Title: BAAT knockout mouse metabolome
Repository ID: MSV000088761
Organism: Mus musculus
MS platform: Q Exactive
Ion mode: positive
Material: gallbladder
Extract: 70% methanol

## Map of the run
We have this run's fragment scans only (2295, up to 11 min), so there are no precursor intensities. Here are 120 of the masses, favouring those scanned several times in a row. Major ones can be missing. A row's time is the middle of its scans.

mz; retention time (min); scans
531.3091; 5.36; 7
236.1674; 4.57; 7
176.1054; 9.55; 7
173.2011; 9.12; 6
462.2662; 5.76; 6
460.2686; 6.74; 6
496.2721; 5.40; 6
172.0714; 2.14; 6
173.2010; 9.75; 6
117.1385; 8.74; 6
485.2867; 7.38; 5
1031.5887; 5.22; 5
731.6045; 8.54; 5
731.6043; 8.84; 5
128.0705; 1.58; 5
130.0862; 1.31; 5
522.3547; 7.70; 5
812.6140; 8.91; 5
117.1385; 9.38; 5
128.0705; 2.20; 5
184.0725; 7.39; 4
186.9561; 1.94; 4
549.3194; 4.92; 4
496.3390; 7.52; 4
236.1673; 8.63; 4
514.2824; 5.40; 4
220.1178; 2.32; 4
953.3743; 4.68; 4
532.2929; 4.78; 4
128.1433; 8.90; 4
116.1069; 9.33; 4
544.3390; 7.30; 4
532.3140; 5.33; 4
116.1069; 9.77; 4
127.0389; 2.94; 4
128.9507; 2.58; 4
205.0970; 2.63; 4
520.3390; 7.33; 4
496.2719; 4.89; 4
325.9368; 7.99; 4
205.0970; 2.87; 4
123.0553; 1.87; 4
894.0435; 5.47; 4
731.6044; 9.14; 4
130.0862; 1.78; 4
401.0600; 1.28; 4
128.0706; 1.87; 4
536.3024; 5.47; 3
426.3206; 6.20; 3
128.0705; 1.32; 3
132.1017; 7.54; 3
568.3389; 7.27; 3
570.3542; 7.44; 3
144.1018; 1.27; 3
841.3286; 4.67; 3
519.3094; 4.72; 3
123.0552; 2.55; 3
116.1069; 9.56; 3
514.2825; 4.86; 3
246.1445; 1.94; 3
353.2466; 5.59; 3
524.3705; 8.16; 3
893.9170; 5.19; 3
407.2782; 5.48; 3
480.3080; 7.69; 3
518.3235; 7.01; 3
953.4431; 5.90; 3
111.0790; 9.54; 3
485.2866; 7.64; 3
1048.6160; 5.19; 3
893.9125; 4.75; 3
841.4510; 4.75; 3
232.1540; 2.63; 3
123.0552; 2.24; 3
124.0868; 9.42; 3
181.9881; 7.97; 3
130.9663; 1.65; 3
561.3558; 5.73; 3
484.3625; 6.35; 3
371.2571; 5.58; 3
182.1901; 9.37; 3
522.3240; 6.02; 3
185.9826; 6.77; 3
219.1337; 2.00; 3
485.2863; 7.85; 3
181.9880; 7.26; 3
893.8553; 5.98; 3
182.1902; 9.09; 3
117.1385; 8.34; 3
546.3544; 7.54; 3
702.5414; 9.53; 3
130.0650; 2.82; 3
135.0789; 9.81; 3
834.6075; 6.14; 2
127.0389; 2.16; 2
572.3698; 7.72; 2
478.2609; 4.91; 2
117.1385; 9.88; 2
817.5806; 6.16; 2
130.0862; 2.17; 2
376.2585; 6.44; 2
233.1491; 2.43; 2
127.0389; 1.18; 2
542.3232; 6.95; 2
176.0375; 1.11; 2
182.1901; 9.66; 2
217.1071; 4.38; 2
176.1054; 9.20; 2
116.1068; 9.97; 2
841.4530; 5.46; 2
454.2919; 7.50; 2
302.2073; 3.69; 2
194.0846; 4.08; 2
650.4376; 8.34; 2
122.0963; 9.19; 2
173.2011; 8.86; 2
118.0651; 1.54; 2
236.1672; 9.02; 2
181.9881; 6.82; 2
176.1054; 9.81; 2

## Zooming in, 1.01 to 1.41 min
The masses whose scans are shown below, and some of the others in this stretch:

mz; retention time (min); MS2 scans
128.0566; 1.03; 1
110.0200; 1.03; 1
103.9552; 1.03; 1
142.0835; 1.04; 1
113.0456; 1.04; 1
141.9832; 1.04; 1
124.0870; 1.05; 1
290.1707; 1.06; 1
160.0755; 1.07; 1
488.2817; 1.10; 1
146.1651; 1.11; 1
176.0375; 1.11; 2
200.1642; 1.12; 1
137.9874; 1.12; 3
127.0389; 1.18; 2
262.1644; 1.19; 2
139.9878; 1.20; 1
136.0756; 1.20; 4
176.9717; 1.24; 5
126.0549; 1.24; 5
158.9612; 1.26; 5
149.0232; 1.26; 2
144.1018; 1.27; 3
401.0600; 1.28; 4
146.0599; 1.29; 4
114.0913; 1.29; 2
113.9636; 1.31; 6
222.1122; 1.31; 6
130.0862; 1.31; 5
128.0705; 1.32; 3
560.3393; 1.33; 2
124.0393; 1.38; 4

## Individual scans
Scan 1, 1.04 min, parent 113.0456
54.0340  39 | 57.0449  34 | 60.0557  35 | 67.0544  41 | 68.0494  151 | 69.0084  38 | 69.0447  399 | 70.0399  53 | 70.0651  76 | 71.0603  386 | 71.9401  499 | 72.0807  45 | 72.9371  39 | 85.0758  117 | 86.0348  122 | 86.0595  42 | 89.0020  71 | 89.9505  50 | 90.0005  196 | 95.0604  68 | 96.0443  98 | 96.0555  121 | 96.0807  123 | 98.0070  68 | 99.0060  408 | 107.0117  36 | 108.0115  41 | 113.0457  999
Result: Mass differences fit HCN to 86.0348, HNCO to 70.0399. Fragments with one fitting formula: 96.0443 C5H6NO+, 70.0399 C2H4N3+, 69.0447 C3H5N2+, 69.0084 C2HN2O+, 68.0494 C4H6N+, 67.0544 C5H7+, 57.0449 C2H5N2+, 54.0340 C3H4N+. No formula scored well. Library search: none.

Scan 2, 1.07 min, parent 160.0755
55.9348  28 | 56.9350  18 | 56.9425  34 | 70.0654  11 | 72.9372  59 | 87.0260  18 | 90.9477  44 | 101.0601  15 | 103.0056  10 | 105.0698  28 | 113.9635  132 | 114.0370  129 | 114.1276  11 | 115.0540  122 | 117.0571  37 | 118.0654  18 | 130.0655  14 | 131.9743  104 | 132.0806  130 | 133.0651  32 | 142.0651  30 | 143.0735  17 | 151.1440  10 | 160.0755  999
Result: The ion is C10H10NO+.

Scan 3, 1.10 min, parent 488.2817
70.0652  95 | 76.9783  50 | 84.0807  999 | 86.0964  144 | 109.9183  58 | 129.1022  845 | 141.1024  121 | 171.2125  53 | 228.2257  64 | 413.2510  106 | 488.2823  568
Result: Tentative composition C20H38N7O7+. Another ion of the same compound would help confirm this. Confidence 0.72.
Peak formulas, by exact mass:
m/z 70.0652 C4H8N+
m/z 84.0807 C5H10N+
m/z 86.0964 C5H12N+
m/z 129.1022 C6H13N2O+
m/z 141.1024 C7H13N2O+
m/z 413.2510 C18H33N6O5+
m/z 488.2823 C20H38N7O7+ (precursor)

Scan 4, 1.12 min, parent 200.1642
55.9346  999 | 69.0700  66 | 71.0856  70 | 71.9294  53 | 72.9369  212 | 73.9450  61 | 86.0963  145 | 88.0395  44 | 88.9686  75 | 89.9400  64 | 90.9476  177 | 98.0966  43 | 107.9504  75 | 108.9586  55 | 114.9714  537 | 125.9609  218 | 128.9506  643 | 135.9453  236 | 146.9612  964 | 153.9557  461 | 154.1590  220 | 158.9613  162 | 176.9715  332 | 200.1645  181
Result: Tentative composition C11H22NO2+. Some main peaks are unassigned, so the spectrum may be mixed.

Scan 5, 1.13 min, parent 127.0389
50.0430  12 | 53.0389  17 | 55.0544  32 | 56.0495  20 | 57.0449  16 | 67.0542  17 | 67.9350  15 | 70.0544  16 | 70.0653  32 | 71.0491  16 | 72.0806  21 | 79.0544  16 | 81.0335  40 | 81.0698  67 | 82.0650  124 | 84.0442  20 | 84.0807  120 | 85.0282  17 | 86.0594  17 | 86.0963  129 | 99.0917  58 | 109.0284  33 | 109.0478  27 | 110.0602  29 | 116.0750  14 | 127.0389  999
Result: Mass differences fit H2O to 109.0284, C2H2O to 85.0282, CH2O2 to 81.0335, C2H2O3 to 53.0389. Fragments with one fitting formula: 109.0284 C6H5O2+, 85.0282 C4H5O2+, 81.0335 C5H5O+, 79.0544 C6H7+, 71.0491 C4H7O+, 67.0542 C5H7+, 57.0449 C2H5N2+, 55.0544 C4H7+, 53.0389 C4H5+. No formula scored well. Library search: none.

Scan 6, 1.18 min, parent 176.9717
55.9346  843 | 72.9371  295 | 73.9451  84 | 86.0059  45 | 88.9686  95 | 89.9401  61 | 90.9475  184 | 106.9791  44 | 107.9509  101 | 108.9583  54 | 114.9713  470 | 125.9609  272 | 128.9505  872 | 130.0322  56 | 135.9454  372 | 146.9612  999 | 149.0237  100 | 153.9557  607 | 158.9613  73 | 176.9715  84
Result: Likely inorganic or metal-containing ion. Confidence 0.80.

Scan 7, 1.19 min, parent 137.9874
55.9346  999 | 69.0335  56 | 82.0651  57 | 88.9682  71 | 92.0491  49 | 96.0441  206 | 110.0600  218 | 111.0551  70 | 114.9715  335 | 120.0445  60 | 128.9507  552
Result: Likely inorganic or metal-containing ion. Confidence 0.80.

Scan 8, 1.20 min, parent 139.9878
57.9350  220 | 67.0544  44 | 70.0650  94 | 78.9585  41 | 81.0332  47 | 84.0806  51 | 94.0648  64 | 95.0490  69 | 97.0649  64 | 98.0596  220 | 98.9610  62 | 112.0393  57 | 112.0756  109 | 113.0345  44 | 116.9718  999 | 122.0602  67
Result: Likely inorganic or metal-containing ion. A better scan would help confirm this. Confidence 0.78.

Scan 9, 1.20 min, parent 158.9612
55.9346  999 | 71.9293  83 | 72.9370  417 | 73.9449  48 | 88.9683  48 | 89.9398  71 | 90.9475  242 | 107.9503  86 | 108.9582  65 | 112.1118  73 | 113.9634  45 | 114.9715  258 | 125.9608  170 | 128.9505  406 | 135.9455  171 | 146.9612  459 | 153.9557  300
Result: Likely inorganic or metal-containing ion. Confidence 0.80.

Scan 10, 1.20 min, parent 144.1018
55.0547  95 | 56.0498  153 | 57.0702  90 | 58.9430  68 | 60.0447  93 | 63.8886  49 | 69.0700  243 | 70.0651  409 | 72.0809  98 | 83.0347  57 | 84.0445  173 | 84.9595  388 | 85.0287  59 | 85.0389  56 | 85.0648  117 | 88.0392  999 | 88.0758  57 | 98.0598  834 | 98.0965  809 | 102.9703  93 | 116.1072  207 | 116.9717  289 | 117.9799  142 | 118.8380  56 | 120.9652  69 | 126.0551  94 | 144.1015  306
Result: The ion is C7H14NO2+. Confidence 0.99.
Peak formulas, by exact mass:
m/z 55.0547 C4H7+
m/z 56.0498 C3H6N+
m/z 57.0702 C4H9+
m/z 60.0447 C2H6NO+
m/z 69.0700 C5H9+
m/z 70.0651 C4H8N+
m/z 72.0809 C4H10N+
m/z 84.0445 C4H6NO+
m/z 85.0287 C4H5O2+
m/z 85.0648 C5H9O+
m/z 88.0392 C3H6NO2+
m/z 88.0758 C4H10NO+
m/z 98.0598 C5H8NO+
m/z 98.0965 C6H12N+
m/z 116.1072 C6H14NO+
m/z 144.1015 C7H14NO2+ (precursor)

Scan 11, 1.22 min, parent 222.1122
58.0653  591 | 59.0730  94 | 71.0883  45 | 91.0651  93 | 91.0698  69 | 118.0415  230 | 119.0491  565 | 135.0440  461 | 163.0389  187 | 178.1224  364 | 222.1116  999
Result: The ion is C12H16NO3+. Confidence 1.00.
Peak formulas, by exact mass:
m/z 58.0653 C3H8N+
m/z 118.0415 C8H6O+•
m/z 119.0491 C8H7O+
m/z 135.0440 C8H7O2+
m/z 163.0389 C9H7O3+
m/z 178.1224 C11H16NO+
m/z 222.1116 C12H16NO3+ (precursor)

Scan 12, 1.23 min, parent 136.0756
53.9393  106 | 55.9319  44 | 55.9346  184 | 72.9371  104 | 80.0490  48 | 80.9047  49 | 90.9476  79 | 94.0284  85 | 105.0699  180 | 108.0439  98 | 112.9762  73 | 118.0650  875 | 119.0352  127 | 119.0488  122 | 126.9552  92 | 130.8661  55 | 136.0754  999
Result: The ion is C8H10NO+. Confidence 1.00.
Peak formulas, by exact mass:
m/z 80.0490 C5H6N+
m/z 94.0284 C5H4NO+
m/z 108.0439 C6H6NO+
m/z 118.0650 C8H8N+
m/z 119.0488 C8H7O+
m/z 136.0754 C8H10NO+ (precursor)

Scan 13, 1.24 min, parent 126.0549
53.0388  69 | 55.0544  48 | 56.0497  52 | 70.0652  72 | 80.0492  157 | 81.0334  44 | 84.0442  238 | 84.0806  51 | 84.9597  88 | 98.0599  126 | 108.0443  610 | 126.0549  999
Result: Ion C6H8NO2+, likely [M+H]+ of C6H7NO2; structure open. Confidence 0.94.
Peak formulas, by exact mass:
m/z 53.0388 C4H5+
m/z 55.0544 C4H7+
m/z 56.0497 C3H6N+
m/z 70.0652 C4H8N+
m/z 80.0492 C5H6N+
m/z 81.0334 C5H5O+
m/z 84.0442 C4H6NO+
m/z 98.0599 C5H8NO+
m/z 108.0443 C6H6NO+
m/z 126.0549 C6H8NO2+ (precursor)
Candidates for C6H7NO2 [M+H]+, with the chance of each:
0.13 4-Aminocatechol, Nc1ccc(O)c(O)c1
0.03 3-aminobenzene-1,2-diol, Nc1cccc(O)c1O
0.03 4-aminobenzene-1,3-diol, Nc1ccc(O)cc1O
0.81 none of these

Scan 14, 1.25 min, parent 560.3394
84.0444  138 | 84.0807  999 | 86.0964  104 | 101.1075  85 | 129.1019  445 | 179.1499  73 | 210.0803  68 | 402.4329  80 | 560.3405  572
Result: Ion C24H46N7O8+, likely [M+H]+ of C24H45N7O8; structure open. Confidence 0.95.
Peak formulas, by exact mass:
m/z 84.0444 C4H6NO+
m/z 84.0807 C5H10N+
m/z 86.0964 C5H12N+
m/z 101.1075 C5H13N2+
m/z 129.1019 C6H13N2O+
m/z 179.1499 C6H19N4O2+
m/z 560.3405 C24H46N7O8+ (precursor)
Candidates for C24H45N7O8 [M+H]+, with the chance of each:
0.04 CC(C)CC(NC(=O)C(C)NC(=O)C(CCC(N)=O)NC(=O)C(N)CCCCN)C(=O)NC(C(=O)O)C(C)O (in silico)
0.04 CC(C)CC(NC(=O)C(CCC(N)=O)NC(=O)C(N)CCCCN)C(=O)NC(C)C(=O)NC(C(=O)O)C(C)O (in silico)
0.03 CCC(C)C(NC(=O)C(C)NC(=O)C(CCC(N)=O)NC(=O)C(N)CCCCN)C(=O)NC(C(=O)O)C(C)O (in silico)
0.89 none of these

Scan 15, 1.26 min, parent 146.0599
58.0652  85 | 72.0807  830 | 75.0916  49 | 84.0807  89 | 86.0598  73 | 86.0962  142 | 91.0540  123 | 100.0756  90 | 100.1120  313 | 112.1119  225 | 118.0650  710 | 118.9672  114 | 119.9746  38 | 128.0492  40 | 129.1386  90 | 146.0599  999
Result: Tentative composition C9H8NO+.

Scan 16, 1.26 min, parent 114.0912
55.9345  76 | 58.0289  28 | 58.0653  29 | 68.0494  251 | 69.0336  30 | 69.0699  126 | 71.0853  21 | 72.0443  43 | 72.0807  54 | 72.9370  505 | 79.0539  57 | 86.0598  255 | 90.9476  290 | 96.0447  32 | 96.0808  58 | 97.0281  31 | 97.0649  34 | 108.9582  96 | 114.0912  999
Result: Ion C6H12NO+, likely [M+H]+ of C6H11NO; structure open.

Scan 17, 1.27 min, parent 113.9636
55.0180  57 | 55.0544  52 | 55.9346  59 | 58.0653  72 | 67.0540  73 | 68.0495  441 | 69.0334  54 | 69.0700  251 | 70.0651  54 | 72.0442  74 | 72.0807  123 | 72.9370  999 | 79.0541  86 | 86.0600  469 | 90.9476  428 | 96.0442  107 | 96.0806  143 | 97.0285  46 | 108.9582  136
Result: Reads as iron adduct ion (FeC2H4NO+). Confidence 0.97.

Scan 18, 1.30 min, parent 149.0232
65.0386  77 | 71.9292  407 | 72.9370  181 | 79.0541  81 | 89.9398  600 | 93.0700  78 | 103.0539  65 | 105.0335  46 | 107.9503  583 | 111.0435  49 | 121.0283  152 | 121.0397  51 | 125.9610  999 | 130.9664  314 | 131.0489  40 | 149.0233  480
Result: Likely inorganic or metal-containing ion. Confidence 0.80.

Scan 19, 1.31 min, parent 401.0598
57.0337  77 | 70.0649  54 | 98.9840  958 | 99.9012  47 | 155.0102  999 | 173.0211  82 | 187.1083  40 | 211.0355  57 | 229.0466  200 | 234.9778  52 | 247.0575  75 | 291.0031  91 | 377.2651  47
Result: [M+H]+ of C9H22O13P2; best candidate, uncertain: bis(glycerophospho)glycerol, O=P(O)(OCC(O)CO)OCC(O)COP(=O)(O)OCC(O)CO. Confidence 0.62. Class: Organic phosphoric acids and derivatives.
Peak formulas, by exact mass:
m/z 57.0337 C3H5O+
m/z 98.9840 H4O4P+
m/z 155.0102 C3H8O5P+
m/z 173.0211 C3H10O6P+
m/z 211.0355 C6H12O6P+
m/z 229.0466 C6H14O7P+
m/z 247.0575 C6H16O8P+
m/z 291.0031 C6H13O9P2+
Candidates for C9H22O13P2 [M+H]+, with the chance of each:
0.62 bis(glycerophospho)glycerol, O=P(O)(OCC(O)CO)OCC(O)COP(=O)(O)OCC(O)CO
0.08 O=P(O)(OCC(O)CO)OP(=O)(OCC(O)CO)OCC(O)CO
0.30 none of these

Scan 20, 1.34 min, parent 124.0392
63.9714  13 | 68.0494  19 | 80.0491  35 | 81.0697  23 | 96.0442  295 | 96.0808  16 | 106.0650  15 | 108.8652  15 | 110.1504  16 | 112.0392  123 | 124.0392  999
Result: Ion C6H6NO2+, likely [M+H]+ of C6H5NO2; structure open. Confidence 0.79.
Peak formulas, by exact mass:
m/z 68.0494 C4H6N+
m/z 80.0491 C5H6N+
m/z 96.0442 C5H6NO+
m/z 124.0392 C6H6NO2+ (precursor)

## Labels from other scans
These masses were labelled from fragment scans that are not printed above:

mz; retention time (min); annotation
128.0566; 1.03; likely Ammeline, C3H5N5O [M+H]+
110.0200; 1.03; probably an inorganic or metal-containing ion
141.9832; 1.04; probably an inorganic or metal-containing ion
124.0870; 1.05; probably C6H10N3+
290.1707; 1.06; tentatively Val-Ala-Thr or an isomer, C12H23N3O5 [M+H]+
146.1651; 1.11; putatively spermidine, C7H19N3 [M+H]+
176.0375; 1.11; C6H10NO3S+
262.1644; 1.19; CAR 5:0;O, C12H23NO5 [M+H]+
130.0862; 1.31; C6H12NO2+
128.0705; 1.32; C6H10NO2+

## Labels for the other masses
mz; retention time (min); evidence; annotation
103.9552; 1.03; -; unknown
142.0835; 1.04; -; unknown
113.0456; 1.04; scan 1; unknown
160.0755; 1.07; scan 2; probably C10H10NO+
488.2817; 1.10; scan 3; tentatively C20H38N7O7+
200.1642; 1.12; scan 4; tentatively C11H22NO2+ (the spectrum may be mixed)
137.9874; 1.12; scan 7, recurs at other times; probably an inorganic or metal-containing ion (perhaps background, or a peak's tail)
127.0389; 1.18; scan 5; unknown
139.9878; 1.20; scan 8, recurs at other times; probably an inorganic or metal-containing ion (perhaps background, or a peak's tail)
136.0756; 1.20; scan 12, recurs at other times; C8H10NO+ (perhaps background, or a peak's tail)
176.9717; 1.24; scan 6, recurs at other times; probably an inorganic or metal-containing ion (perhaps background, or a peak's tail)
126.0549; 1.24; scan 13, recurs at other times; probably C6H7NO2 [M+H]+ (perhaps background, or a peak's tail)
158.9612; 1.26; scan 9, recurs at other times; probably an inorganic or metal-containing ion (perhaps background, or a peak's tail)
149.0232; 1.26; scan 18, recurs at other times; probably an inorganic or metal-containing ion (perhaps background, or a peak's tail)
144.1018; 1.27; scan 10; C7H14NO2+
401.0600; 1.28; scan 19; tentatively bis(glycerophospho)glycerol, C9H22O13P2 [M+H]+
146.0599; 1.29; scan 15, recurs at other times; tentatively C9H8NO+ (perhaps background, or a peak's tail)
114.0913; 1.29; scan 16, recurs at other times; probably C6H11NO [M+H]+ (perhaps background, or a peak's tail)
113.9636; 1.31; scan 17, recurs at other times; probably an iron adduct ion (perhaps background, or a peak's tail)
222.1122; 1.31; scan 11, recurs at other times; C12H16NO3+ (perhaps background, or a peak's tail)
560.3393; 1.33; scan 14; probably C24H45N7O8 [M+H]+
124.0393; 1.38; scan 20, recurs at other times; probably C6H5NO2 [M+H]+ (perhaps background, or a peak's tail)